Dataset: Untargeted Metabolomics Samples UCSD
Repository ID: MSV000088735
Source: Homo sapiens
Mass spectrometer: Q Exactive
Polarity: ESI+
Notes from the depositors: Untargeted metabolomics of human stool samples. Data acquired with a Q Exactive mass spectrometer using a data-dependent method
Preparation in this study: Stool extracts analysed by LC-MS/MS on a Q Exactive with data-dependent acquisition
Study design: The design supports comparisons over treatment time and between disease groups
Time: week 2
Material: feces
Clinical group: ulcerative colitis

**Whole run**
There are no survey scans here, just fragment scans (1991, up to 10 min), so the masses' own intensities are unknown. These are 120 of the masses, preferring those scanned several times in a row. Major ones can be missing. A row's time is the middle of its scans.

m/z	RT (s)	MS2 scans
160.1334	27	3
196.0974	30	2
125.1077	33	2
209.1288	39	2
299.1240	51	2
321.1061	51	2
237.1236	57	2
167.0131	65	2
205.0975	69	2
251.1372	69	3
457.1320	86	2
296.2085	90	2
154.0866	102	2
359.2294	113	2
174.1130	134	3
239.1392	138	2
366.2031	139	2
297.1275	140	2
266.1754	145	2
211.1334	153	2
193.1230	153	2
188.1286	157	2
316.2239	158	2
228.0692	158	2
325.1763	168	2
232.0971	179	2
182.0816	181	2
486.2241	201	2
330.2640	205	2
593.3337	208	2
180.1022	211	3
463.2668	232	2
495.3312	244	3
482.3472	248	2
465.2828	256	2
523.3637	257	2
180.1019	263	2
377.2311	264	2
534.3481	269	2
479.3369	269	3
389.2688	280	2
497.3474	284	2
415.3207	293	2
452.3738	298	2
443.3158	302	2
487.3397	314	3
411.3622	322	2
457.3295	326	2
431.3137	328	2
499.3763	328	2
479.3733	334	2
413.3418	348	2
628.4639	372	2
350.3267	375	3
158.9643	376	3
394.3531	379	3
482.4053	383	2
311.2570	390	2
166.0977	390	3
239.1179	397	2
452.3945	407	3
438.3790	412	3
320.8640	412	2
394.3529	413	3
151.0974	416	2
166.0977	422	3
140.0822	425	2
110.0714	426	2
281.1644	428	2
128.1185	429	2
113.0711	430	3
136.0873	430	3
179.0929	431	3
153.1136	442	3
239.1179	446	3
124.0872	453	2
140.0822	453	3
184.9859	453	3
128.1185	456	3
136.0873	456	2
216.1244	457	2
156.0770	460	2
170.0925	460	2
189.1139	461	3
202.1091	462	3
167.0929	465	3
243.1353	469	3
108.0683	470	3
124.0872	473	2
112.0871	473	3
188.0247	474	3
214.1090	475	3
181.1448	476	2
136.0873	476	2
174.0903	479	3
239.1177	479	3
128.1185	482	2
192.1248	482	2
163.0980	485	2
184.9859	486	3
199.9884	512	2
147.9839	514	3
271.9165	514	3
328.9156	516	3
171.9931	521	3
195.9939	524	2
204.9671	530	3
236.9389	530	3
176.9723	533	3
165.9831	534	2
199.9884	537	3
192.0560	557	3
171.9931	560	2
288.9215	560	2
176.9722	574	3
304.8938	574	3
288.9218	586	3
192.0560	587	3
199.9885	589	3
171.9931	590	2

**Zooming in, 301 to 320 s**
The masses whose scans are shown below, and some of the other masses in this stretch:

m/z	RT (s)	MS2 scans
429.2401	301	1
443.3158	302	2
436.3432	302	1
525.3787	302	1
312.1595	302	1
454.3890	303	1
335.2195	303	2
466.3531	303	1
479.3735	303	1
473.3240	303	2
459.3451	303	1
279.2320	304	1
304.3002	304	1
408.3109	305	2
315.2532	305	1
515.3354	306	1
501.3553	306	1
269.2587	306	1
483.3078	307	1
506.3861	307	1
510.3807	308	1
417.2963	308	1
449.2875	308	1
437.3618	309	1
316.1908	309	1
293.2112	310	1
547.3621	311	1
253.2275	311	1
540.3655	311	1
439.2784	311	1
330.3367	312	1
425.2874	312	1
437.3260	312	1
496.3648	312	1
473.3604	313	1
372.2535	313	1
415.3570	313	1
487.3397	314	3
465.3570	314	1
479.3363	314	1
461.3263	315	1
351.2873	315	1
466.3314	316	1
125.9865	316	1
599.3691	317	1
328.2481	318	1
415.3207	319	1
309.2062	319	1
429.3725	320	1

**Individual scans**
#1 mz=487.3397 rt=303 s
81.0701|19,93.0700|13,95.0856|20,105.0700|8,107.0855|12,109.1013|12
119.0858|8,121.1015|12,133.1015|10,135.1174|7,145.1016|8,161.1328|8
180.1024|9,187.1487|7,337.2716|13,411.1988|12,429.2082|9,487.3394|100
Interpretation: Ion C28H48NaO5+, likely [M+Na]+ of C28H48O5; structure open. Another ion of the same compound would help confirm this. Estimated probability 0.79.
Annotated peaks: 81.0701 = C6H9+ | 93.0700 = C7H9+ | 95.0856 = C7H11+ | 105.0700 = C8H9+ | 107.0855 = C8H11+ | 109.1013 = C8H13+ | 119.0858 = C9H11+ | 121.1015 = C9H13+ | 133.1015 = C10H13+ | 135.1174 = C10H15+ | 145.1016 = C11H13+ | 161.1328 = C12H17+ | 187.1487 = C14H19+ | 337.2716 = C19H38NaO3+ loss of C9H10O2 | 487.3394 = C28H48NaO5+ precursor

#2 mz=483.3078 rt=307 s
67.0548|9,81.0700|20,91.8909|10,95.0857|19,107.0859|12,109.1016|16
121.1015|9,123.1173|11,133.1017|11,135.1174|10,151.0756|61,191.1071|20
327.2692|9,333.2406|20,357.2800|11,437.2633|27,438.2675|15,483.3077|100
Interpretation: Tentative composition C28H44NaO5+. This scan alone may not settle the call. Estimated probability 0.71.
Annotated peaks: 67.0548 = C5H7+ | 81.0700 = C6H9+ | 95.0857 = C7H11+ | 107.0859 = C8H11+ | 109.1016 = C8H13+ | 121.1015 = C9H13+ | 123.1173 = C9H15+ | 133.1017 = C10H13+ | 135.1174 = C10H15+ | 151.0756 = C9H11O2+ | 191.1071 = C12H15O2+ | 327.2692 = C23H35O+ loss of C5H9NaO4 | 333.2406 = C19H34NaO3+ loss of C9H10O2 | 357.2800 = C24H37O2+ loss of C4H7NaO3 | 483.3077 = C28H44NaO5+ precursor

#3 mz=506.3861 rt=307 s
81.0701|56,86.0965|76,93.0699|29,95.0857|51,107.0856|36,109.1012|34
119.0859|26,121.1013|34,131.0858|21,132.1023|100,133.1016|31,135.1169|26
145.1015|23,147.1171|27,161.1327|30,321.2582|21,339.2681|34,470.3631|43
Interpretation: [M+H]+ of C30H51NO5; a weak lead is Ile-CDCA, CCC(C)C(NC(=O)CCC(C)C1CCC2C3C(O)CC4CC(O)CCC4(C)C3CCC12C)C(=O)O or something close to it. Estimated probability 0.65. Likely class: Steroids and steroid derivatives.
Annotated peaks: 81.0701 = C6H9+ | 86.0965 = C5H12N+ | 93.0699 = C7H9+ | 95.0857 = C7H11+ | 107.0856 = C8H11+ | 109.1012 = C8H13+ | 119.0859 = C9H11+ | 121.1013 = C9H13+ | 131.0858 = C10H11+ | 132.1023 = C6H14NO2+ | 133.1016 = C10H13+ | 135.1169 = C10H15+ | 145.1015 = C11H13+ | 147.1171 = C11H15+ | 161.1327 = C12H17+ | 470.3631 = C30H48NO3+ loss of 2 H2O

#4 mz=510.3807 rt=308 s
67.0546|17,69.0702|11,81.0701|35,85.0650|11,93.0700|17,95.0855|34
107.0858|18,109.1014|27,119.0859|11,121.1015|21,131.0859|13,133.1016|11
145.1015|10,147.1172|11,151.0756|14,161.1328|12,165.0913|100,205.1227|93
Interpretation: Ion C29H52NO6+, likely [M+NH4]+ of C29H48O6; structure open. Estimated probability 0.89.
Annotated peaks: 67.0546 = C5H7+ | 69.0702 = C5H9+ | 81.0701 = C6H9+ | 85.0650 = C5H9O+ | 93.0700 = C7H9+ | 95.0855 = C7H11+ | 107.0858 = C8H11+ | 109.1014 = C8H13+ | 119.0859 = C9H11+ | 121.1015 = C9H13+ | 131.0859 = C10H11+ | 133.1016 = C10H13+ | 145.1015 = C11H13+ | 147.1172 = C11H15+ | 151.0756 = C9H11O2+ | 161.1328 = C12H17+ | 165.0913 = C10H13O2+ | 205.1227 = C13H17O2+

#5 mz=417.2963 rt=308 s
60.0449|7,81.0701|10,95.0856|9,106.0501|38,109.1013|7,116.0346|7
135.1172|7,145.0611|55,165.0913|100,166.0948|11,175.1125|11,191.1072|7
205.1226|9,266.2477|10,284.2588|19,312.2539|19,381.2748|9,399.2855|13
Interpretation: Ion C21H41N2O6+, likely [M+H]+ of C21H40N2O6; structure open. Estimated probability 0.82. Likely class: Carboxylic acids and derivatives. This scan alone may not settle the call.
Candidates for C21H40N2O6 [M+H]+, with the chance of each: 0.12 CCCCCCCCCCCCCC(O)CC(=O)NCC(=O)NC(CO)C(=O)O (in silico) | 0.05 CC(C)CCCCCCCCCCC(O)CC(=O)NCC(=O)NC(CO)C(=O)O (in silico) | 0.83 something else
Annotated peaks: 60.0449 = C2H6NO+ | 81.0701 = C6H9+ | 95.0856 = C7H11+ | 106.0501 = C3H8NO3+ | 109.1013 = C8H13+ | 116.0346 = C4H6NO3+ | 135.1172 = C10H15+ | 145.0611 = C5H9N2O3+ | 165.0913 = C10H13O2+ | 175.1125 = C12H15O+ | 191.1072 = C12H15O2+ | 205.1226 = C13H17O2+ | 266.2477 = C17H32NO+ loss of C4H9NO5 | 284.2588 = C17H34NO2+ loss of C4H7NO4 | 312.2539 = C18H34NO3+ loss of C3H7NO3 | 381.2748 = C21H37N2O4+ loss of 2 H2O | 399.2855 = C21H39N2O5+ loss of H2O

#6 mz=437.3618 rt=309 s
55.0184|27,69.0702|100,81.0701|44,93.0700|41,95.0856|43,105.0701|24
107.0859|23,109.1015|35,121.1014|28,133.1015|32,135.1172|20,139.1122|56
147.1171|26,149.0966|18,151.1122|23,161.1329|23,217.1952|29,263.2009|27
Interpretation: Ion C27H49O4+, likely [M+H]+ of C27H48O4; structure open. Estimated probability 0.85. Likely class: Steroids and steroid derivatives. This scan alone may not settle the call.
Annotated peaks: 55.0184 = C3H3O+ | 69.0702 = C5H9+ | 81.0701 = C6H9+ | 93.0700 = C7H9+ | 95.0856 = C7H11+ | 105.0701 = C8H9+ | 107.0859 = C8H11+ | 109.1015 = C8H13+ | 121.1014 = C9H13+ | 133.1015 = C10H13+ | 135.1172 = C10H15+ | 139.1122 = C9H15O+ | 147.1171 = C11H15+ | 149.0966 = C10H13O+ | 151.1122 = C10H15O+ | 161.1329 = C12H17+ | 217.1952 = C16H25+ | 263.2009 = C17H27O2+ loss of C10H22O2

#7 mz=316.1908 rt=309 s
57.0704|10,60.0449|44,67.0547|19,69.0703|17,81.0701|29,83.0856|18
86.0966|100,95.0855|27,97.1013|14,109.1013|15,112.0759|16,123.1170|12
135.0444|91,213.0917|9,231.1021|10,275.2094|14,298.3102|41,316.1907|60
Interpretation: Tentatively piperettine, O=C(CCCCC=Cc1ccc2c(c1)OCO2)N1CCCCC1 (C19H25NO3, [M+H]+). Estimated probability 0.58. Likely class: Benzodioxoles.
Candidates for C19H25NO3 [M+H]+, with the chance of each: 0.58 piperettine, O=C(CCCCC=Cc1ccc2c(c1)OCO2)N1CCCCC1 | 0.42 something else
Annotated peaks: 57.0704 = C4H9+ | 60.0449 = C2H6NO+ | 67.0547 = C5H7+ | 69.0703 = C5H9+ | 81.0701 = C6H9+ | 83.0856 = C6H11+ | 86.0966 = C5H12N+ | 95.0855 = C7H11+ | 97.1013 = C7H13+ | 109.1013 = C8H13+ | 112.0759 = C6H10NO+ | 123.1170 = C9H15+ loss of C10H11NO3 | 135.0444 = C8H7O2+ loss of C11H19NO | 213.0917 = C14H13O2+ loss of C5H13NO | 231.1021 = C14H15O3+ loss of C5H11N | 316.1907 = C19H26NO3+ precursor

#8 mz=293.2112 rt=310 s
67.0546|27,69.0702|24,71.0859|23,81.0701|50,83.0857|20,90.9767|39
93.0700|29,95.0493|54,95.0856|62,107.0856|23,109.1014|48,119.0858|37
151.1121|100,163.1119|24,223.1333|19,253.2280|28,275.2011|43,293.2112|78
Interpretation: Ion formula C18H29O3+; adduct and structure open. Estimated probability 1.00.
Annotated peaks: 67.0546 = C5H7+ | 69.0702 = C5H9+ | 71.0859 = C5H11+ | 81.0701 = C6H9+ | 83.0857 = C6H11+ | 93.0700 = C7H9+ | 95.0493 = C6H7O+ loss of C12H22O2 | 95.0856 = C7H11+ loss of C11H18O3 | 107.0856 = C8H11+ loss of C10H18O3 | 109.1014 = C8H13+ loss of C10H16O3 | 119.0858 = C9H11+ loss of C9H18O3 | 151.1121 = C10H15O+ loss of C8H14O2 | 163.1119 = C11H15O+ loss of C7H14O2 | 223.1333 = C13H19O3+ loss of C5H10 | 275.2011 = C18H27O2+ loss of H2O | 293.2112 = C18H29O3+ precursor

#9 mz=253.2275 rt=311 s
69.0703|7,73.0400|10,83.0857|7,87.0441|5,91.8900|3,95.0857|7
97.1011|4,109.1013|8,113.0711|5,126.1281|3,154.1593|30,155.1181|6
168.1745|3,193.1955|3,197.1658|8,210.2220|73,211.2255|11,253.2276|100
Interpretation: Tentative composition C15H29N2O+. Estimated probability 0.68.
Annotated peaks: 69.0703 = C5H9+ loss of C10H20N2O | 73.0400 = C2H5N2O+ loss of C13H24 | 83.0857 = C6H11+ loss of C9H18N2O | 95.0857 = C7H11+ loss of C8H18N2O | 97.1011 = C7H13+ loss of C8H16N2O | 109.1013 = C8H13+ loss of C7H16N2O | 113.0711 = C5H9N2O+ loss of C10H20 | 126.1281 = C8H16N+ loss of C7H13NO | 154.1593 = C10H20N+ loss of C5H9NO | 155.1181 = C8H15N2O+ loss of C7H14 | 168.1745 = C11H22N+ loss of C4H7NO | 193.1955 = C14H25+ loss of CH4N2O | 197.1658 = C11H21N2O+ loss of C4H8 | 210.2220 = C14H28N+ loss of HNCO | 253.2276 = C15H29N2O+ precursor

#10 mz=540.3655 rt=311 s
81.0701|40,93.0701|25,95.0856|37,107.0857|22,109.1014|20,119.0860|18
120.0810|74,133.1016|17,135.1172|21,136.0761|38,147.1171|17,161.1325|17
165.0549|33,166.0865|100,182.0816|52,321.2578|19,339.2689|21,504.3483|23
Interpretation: [M+H]+ of C33H49NO5; a weak lead is tyrosinolithocholic acid, CC(CCC(=O)NC(Cc1ccc(O)cc1)C(=O)O)C1CCC2C3CCC4CC(O)CCC4(C)C3CCC12C or something close to it. Estimated probability 0.52. Likely class: Steroids and steroid derivatives.
Candidates for C33H49NO5 [M+H]+, with the chance of each: 0.32 tyrosinolithocholic acid, CC(CCC(=O)NC(Cc1ccc(O)cc1)C(=O)O)C1CCC2C3CCC4CC(O)CCC4(C)C3CCC12C | 0.04 CC(CCC(=O)NC(Cc1ccc(O)cc1)C(=O)O)C1CCC2C3C(O)CC4CCCCC4(C)C3CCC12C (in silico) | 0.64 something else
Annotated peaks: 81.0701 = C6H9+ | 93.0701 = C7H9+ | 95.0856 = C7H11+ | 107.0857 = C8H11+ | 109.1014 = C8H13+ | 119.0860 = C9H11+ | 120.0810 = C8H10N+ | 133.1016 = C10H13+ | 135.1172 = C10H15+ | 136.0761 = C8H10NO+ | 147.1171 = C11H15+ | 161.1325 = C12H17+ | 165.0549 = C9H9O3+ | 166.0865 = C9H12NO2+ | 182.0816 = C9H12NO3+ | 321.2578 = C24H33+ | 339.2689 = C24H35O+ | 504.3483 = C33H46NO3+ loss of 2 H2O

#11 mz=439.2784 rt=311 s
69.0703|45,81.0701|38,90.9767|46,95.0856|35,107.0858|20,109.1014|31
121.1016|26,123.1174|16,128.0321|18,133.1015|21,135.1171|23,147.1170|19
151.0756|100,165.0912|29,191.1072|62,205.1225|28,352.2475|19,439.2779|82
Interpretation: Appears at about the same time as scan 5, and the two masses fit one molecule, C21H40N2O6, as [M+H]+ there and [M+Na]+ here. So this ion is probably C21H40N2NaO6+.
Annotated peaks: 69.0703 = C5H9+ | 81.0701 = C6H9+ | 95.0856 = C7H11+ | 107.0858 = C8H11+ | 109.1014 = C8H13+ | 121.1016 = C9H13+ | 123.1174 = C9H15+ | 128.0321 = C3H7NNaO3+ | 133.1015 = C10H13+ | 135.1171 = C10H15+ | 147.1170 = C11H15+ | 151.0756 = C9H11O2+ | 165.0912 = C10H13O2+ | 191.1072 = C12H15O2+ | 205.1225 = C13H17O2+ | 352.2475 = C18H35NNaO4+ loss of C3H5NO2 | 439.2779 = C21H40N2NaO6+ precursor

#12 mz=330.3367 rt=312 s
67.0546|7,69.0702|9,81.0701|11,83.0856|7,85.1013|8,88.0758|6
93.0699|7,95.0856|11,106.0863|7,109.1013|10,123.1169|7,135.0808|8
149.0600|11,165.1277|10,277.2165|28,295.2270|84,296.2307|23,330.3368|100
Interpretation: Ion C20H44NO2+, likely [M+NH4]+ of C20H40O2; structure open.

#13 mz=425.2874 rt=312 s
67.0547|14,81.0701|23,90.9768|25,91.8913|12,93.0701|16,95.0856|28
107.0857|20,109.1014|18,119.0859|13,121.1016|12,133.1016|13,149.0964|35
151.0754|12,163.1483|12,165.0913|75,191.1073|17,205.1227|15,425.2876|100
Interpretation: By mass alone: 163.1483 C12H19+, 149.0964 C10H13O+, 133.1016 C10H13+, 121.1016 C9H13+, 119.0859 C9H11+, 109.1014 C8H13+, 107.0857 C8H11+, 95.0856 C7H11+, 93.0701 C7H9+, 81.0701 C6H9+, 67.0547 C5H7+. Tentative formulas, best first: C22H42NaO6+, score 0.08. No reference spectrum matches.

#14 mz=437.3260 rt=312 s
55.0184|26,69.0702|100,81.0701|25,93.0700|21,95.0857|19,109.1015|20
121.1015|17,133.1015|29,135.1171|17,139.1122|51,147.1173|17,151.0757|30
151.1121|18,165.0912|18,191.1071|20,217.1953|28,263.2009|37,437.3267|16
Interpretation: Tentative composition C26H45O5+. Estimated probability 0.81.
Annotated peaks: 55.0184 = C3H3O+ | 69.0702 = C5H9+ | 81.0701 = C6H9+ | 93.0700 = C7H9+ | 95.0857 = C7H11+ | 109.1015 = C8H13+ | 121.1015 = C9H13+ | 133.1015 = C10H13+ | 135.1171 = C10H15+ | 139.1122 = C9H15O+ | 147.1173 = C11H15+ | 151.0757 = C9H11O2+ | 151.1121 = C10H15O+ | 165.0912 = C10H13O2+ | 191.1071 = C12H15O2+ | 217.1953 = C16H25+ | 263.2009 = C17H27O2+ loss of C9H18O3 | 437.3267 = C26H45O5+ precursor

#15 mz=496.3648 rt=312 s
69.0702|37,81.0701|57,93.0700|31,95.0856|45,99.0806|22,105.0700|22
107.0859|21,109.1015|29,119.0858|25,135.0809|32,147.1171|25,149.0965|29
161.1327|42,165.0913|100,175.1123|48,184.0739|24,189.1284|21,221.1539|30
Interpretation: Ion C28H50NO6+, likely [M+NH4]+ of C28H46O6; structure open. Estimated probability 0.93.
Annotated peaks: 69.0702 = C5H9+ | 81.0701 = C6H9+ | 93.0700 = C7H9+ | 95.0856 = C7H11+ | 99.0806 = C6H11O+ | 105.0700 = C8H9+ | 107.0859 = C8H11+ | 109.1015 = C8H13+ | 119.0858 = C9H11+ | 135.0809 = C9H11O+ | 147.1171 = C11H15+ | 149.0965 = C10H13O+ | 161.1327 = C12H17+ | 165.0913 = C10H13O2+ | 175.1123 = C12H15O+ | 189.1284 = C13H17O+ | 221.1539 = C14H21O2+

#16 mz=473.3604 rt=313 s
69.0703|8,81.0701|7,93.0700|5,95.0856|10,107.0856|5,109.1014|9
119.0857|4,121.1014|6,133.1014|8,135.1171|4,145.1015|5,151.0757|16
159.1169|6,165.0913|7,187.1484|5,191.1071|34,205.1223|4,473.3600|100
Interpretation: By mass alone: 159.1169 C12H15+, 145.1015 C11H13+, 135.1171 C10H15+, 133.1014 C10H13+, 121.1014 C9H13+, 119.0857 C9H11+, 109.1014 C8H13+, 107.0856 C8H11+, 95.0856 C7H11+, 93.0700 C7H9+, 81.0701 C6H9+, 69.0703 C5H9+. Tentative formulas, best first: C28H50NaO4+, score 0.15. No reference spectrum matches.

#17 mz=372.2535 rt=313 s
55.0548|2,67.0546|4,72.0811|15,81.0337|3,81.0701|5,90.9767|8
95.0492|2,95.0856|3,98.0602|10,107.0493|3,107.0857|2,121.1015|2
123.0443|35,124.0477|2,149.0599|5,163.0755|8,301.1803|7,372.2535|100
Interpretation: Ion C23H34NO3+, likely [M+H]+ of C23H33NO3; structure open. Estimated probability 0.88. Likely class: Phenols.
Candidates for C23H33NO3 [M+H]+, with the chance of each: 0.17 O=C(C=CC=CCCCCCCCCc1ccc(O)c(O)c1)N1CCCC1 (in silico) | 0.83 something else
Annotated peaks: 55.0548 = C4H7+ | 67.0546 = C5H7+ | 72.0811 = C4H10N+ | 81.0337 = C5H5O+ | 81.0701 = C6H9+ | 95.0492 = C6H7O+ | 95.0856 = C7H11+ | 98.0602 = C5H8NO+ | 107.0493 = C7H7O+ | 107.0857 = C8H11+ | 121.1015 = C9H13+ | 123.0443 = C7H7O2+ | 149.0599 = C9H9O2+ | 163.0755 = C10H11O2+ | 301.1803 = C19H25O3+ loss of C4H9N | 372.2535 = C23H34NO3+ precursor

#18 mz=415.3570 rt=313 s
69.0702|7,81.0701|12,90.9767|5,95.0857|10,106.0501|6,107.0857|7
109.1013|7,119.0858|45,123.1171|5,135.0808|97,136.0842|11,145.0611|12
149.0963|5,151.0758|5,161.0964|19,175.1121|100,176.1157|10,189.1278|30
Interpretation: Ion formula C28H47O2+; adduct and structure open. Estimated probability 0.98.
Annotated peaks: 69.0702 = C5H9+ | 81.0701 = C6H9+ | 95.0857 = C7H11+ | 107.0857 = C8H11+ | 109.1013 = C8H13+ | 119.0858 = C9H11+ | 123.1171 = C9H15+ | 135.0808 = C9H11O+ | 149.0963 = C10H13O+ | 151.0758 = C9H11O2+ | 161.0964 = C11H13O+ | 175.1121 = C12H15O+ | 189.1278 = C13H17O+

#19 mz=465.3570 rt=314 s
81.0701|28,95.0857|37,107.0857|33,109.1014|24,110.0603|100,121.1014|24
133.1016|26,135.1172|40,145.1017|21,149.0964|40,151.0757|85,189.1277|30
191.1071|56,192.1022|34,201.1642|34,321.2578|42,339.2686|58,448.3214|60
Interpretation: Comes out with scan 1, and together they fit one molecule, C28H48O5, as [M+Na]+ there and [M+H]+ here. So this ion is probably C28H49O5+.
Candidates for C28H48O5 [M+H]+, with the chance of each: 0.11 Cc1c(O)cc2c(c1C)OC(C)(CCCC(C)CCCC(C)(O)CCC(O)C(C)(C)O)CC2 (in silico) | 0.89 something else
Annotated peaks: 81.0701 = C6H9+ | 95.0857 = C7H11+ | 107.0857 = C8H11+ | 109.1014 = C8H13+ | 121.1014 = C9H13+ | 133.1016 = C10H13+ | 135.1172 = C10H15+ | 145.1017 = C11H13+ | 149.0964 = C10H13O+ | 151.0757 = C9H11O2+ | 189.1277 = C13H17O+ | 191.1071 = C12H15O2+ | 201.1642 = C15H21+

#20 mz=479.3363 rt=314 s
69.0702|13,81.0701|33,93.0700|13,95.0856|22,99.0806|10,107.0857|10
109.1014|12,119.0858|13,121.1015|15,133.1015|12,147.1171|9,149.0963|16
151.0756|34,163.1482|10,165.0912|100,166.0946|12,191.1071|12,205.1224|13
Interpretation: Ion C28H47O6+, likely [M+H]+ of C28H46O6; structure open. Estimated probability 0.80.
Annotated peaks: 69.0702 = C5H9+ | 81.0701 = C6H9+ | 93.0700 = C7H9+ | 95.0856 = C7H11+ | 99.0806 = C6H11O+ | 107.0857 = C8H11+ | 109.1014 = C8H13+ | 119.0858 = C9H11+ | 121.1015 = C9H13+ | 133.1015 = C10H13+ | 147.1171 = C11H15+ | 149.0963 = C10H13O+ | 151.0756 = C9H11O2+ | 163.1482 = C12H19+ | 165.0912 = C10H13O2+ | 191.1071 = C12H15O2+ | 205.1224 = C13H17O2+

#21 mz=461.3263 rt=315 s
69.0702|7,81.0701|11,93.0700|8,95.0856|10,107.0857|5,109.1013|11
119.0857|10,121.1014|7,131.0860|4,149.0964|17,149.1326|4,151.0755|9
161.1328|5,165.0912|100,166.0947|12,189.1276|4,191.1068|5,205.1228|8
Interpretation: Ion formula C28H45O5+; adduct and structure open. Estimated probability 0.97.
Annotated peaks: 69.0702 = C5H9+ | 81.0701 = C6H9+ | 93.0700 = C7H9+ | 95.0856 = C7H11+ | 107.0857 = C8H11+ | 109.1013 = C8H13+ | 119.0857 = C9H11+ | 121.1014 = C9H13+ | 131.0860 = C10H11+ | 149.0964 = C10H13O+ | 151.0755 = C9H11O2+ | 161.1328 = C12H17+ | 165.0912 = C10H13O2+ | 191.1068 = C12H15O2+ | 205.1228 = C13H17O2+

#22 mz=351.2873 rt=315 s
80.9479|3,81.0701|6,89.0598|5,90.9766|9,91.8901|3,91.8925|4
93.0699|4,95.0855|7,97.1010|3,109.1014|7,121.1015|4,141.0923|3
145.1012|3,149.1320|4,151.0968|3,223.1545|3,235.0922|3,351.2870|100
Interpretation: By mass alone: 151.0968 C6H15O4+, 145.1012 C11H13+, 121.1015 C9H13+, 109.1014 C8H13+, 97.1010 C7H13+, 95.0855 C7H11+, 93.0699 C7H9+, 89.0598 C4H9O2+, 81.0701 C6H9+. Commonly read as 89.0598 (polyethylene glycol unit), though other structures fit. No confident formula. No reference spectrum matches.

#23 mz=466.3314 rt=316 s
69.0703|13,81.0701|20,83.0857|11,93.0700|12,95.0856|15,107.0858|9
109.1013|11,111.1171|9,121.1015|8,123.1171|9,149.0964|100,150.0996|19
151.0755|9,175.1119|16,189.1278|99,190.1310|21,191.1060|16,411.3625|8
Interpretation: By mass alone: 149.0964 C10H13O+, 123.1171 C9H15+, 121.1015 C9H13+, 111.1171 C8H15+, 109.1013 C8H13+, 107.0858 C8H11+, 95.0856 C7H11+, 93.0700 C7H9+, 83.0857 C6H11+, 81.0701 C6H9+, 69.0703 C5H9+. Tentative formulas, best first: C30H44NO3+, score 0.42. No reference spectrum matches. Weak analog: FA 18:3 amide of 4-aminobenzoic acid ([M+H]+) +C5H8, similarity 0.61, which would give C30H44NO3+.

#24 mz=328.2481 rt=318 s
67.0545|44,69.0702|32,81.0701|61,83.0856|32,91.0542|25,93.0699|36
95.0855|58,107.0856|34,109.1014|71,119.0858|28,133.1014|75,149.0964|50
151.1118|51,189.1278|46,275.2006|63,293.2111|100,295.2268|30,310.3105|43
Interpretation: Ion C18H34NO4+, likely [M+NH4]+ of C18H30O4; structure open. Estimated probability 0.95.
Annotated peaks: 67.0545 = C5H7+ | 69.0702 = C5H9+ | 81.0701 = C6H9+ | 83.0856 = C6H11+ | 91.0542 = C7H7+ | 93.0699 = C7H9+ | 95.0855 = C7H11+ | 107.0856 = C8H11+ | 109.1014 = C8H13+ | 119.0858 = C9H11+ | 133.1014 = C10H13+ | 149.0964 = C10H13O+ | 151.1118 = C10H15O+ loss of C8H19NO3 | 275.2006 = C18H27O2+ loss of 2 H2O + NH3 | 293.2111 = C18H29O3+ loss of H2O + NH3

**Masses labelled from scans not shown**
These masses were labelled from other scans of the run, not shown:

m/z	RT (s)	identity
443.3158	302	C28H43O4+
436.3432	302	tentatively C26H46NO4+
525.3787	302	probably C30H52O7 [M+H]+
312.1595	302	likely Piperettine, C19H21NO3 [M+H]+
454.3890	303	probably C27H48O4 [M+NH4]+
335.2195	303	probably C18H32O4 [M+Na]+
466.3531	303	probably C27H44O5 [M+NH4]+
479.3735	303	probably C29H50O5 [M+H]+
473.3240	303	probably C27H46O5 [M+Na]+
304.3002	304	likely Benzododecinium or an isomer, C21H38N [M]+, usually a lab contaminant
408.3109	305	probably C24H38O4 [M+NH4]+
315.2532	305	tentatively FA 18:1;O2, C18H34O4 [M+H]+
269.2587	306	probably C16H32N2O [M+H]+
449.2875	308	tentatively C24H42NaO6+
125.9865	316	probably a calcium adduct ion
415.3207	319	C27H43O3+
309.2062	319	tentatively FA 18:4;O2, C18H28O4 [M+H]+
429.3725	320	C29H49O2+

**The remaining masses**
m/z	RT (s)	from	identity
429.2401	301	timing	probably [M+K]+ of the molecule that gives 408.3109 (C24H38O4)
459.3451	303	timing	probably [M+Na]+ of the molecule that gives 454.3890 (C27H48O4)
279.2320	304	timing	probably [M+H-2H2O]+ of the molecule that gives 315.2532 (tentatively FA 18:1;O2)
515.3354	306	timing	probably [M+Na]+ of the molecule that gives 510.3807 (C29H48O6)
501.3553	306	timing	probably [M+Na]+ of the molecule that gives 479.3735 (C29H50O5)
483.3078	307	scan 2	tentatively C28H44NaO5+
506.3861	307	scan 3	tentatively Ile-CDCA or an isomer, C30H51NO5 [M+H]+
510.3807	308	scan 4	probably C29H48O6 [M+NH4]+
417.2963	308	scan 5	probably C21H40N2O6 [M+H]+
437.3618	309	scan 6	probably C27H48O4 [M+H]+
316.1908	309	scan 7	tentatively piperettine, C19H25NO3 [M+H]+
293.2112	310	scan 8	C18H29O3+
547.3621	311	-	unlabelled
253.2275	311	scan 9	tentatively C15H29N2O+
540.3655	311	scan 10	tentatively tyrosinolithocholic acid or an isomer, C33H49NO5 [M+H]+
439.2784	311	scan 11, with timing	probably [M+Na]+ of the molecule that gives 417.2963 (C21H40N2O6)
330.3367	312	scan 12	probably C20H40O2 [M+NH4]+
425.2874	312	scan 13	unlabelled
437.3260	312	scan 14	tentatively C26H45O5+
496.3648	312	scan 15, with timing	probably [M+NH4]+ of the molecule that gives 479.3363 (C28H46O6)
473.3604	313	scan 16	unlabelled
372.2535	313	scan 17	probably C23H33NO3 [M+H]+
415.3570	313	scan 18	C28H47O2+
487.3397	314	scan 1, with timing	probably [M+Na]+ of the molecule that gives 465.3570 (C28H48O5)
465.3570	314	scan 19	probably C28H48O5 [M+H]+
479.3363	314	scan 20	probably C28H46O6 [M+H]+
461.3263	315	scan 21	C28H45O5+
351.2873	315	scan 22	unlabelled
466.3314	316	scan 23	unlabelled
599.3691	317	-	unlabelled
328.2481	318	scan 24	probably C18H30O4 [M+NH4]+

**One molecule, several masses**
- At 303 s, 2 masses probably come from one molecule, C27H48O4: 454.3890 [M+NH4]+ and 459.3451 [M+Na]+.
- At 303 s, 2 masses probably come from one molecule, C29H50O5: 479.3735 [M+H]+ and 501.3553 [M+Na]+.
- At 305 s, 2 masses probably come from one molecule, C24H38O4: 408.3109 [M+NH4]+ and 429.2401 [M+K]+.
- At 305 s, 2 masses probably come from one molecule, tentatively FA 18:1;O2 (C18H34O4): 315.2532 [M+H]+ and 279.2320 [M+H-2H2O]+.
- At 308 s, 2 masses probably come from one molecule, C29H48O6: 510.3807 [M+NH4]+ and 515.3354 [M+Na]+.
- At 308 s, 2 masses probably come from one molecule, C21H40N2O6: 417.2963 [M+H]+ and 439.2784 [M+Na]+.
- At 314 s, 2 masses probably come from one molecule, C28H48O5: 465.3570 [M+H]+ and 487.3397 [M+Na]+.
- At 314 s, 2 masses probably come from one molecule, C28H46O6: 479.3363 [M+H]+ and 496.3648 [M+NH4]+.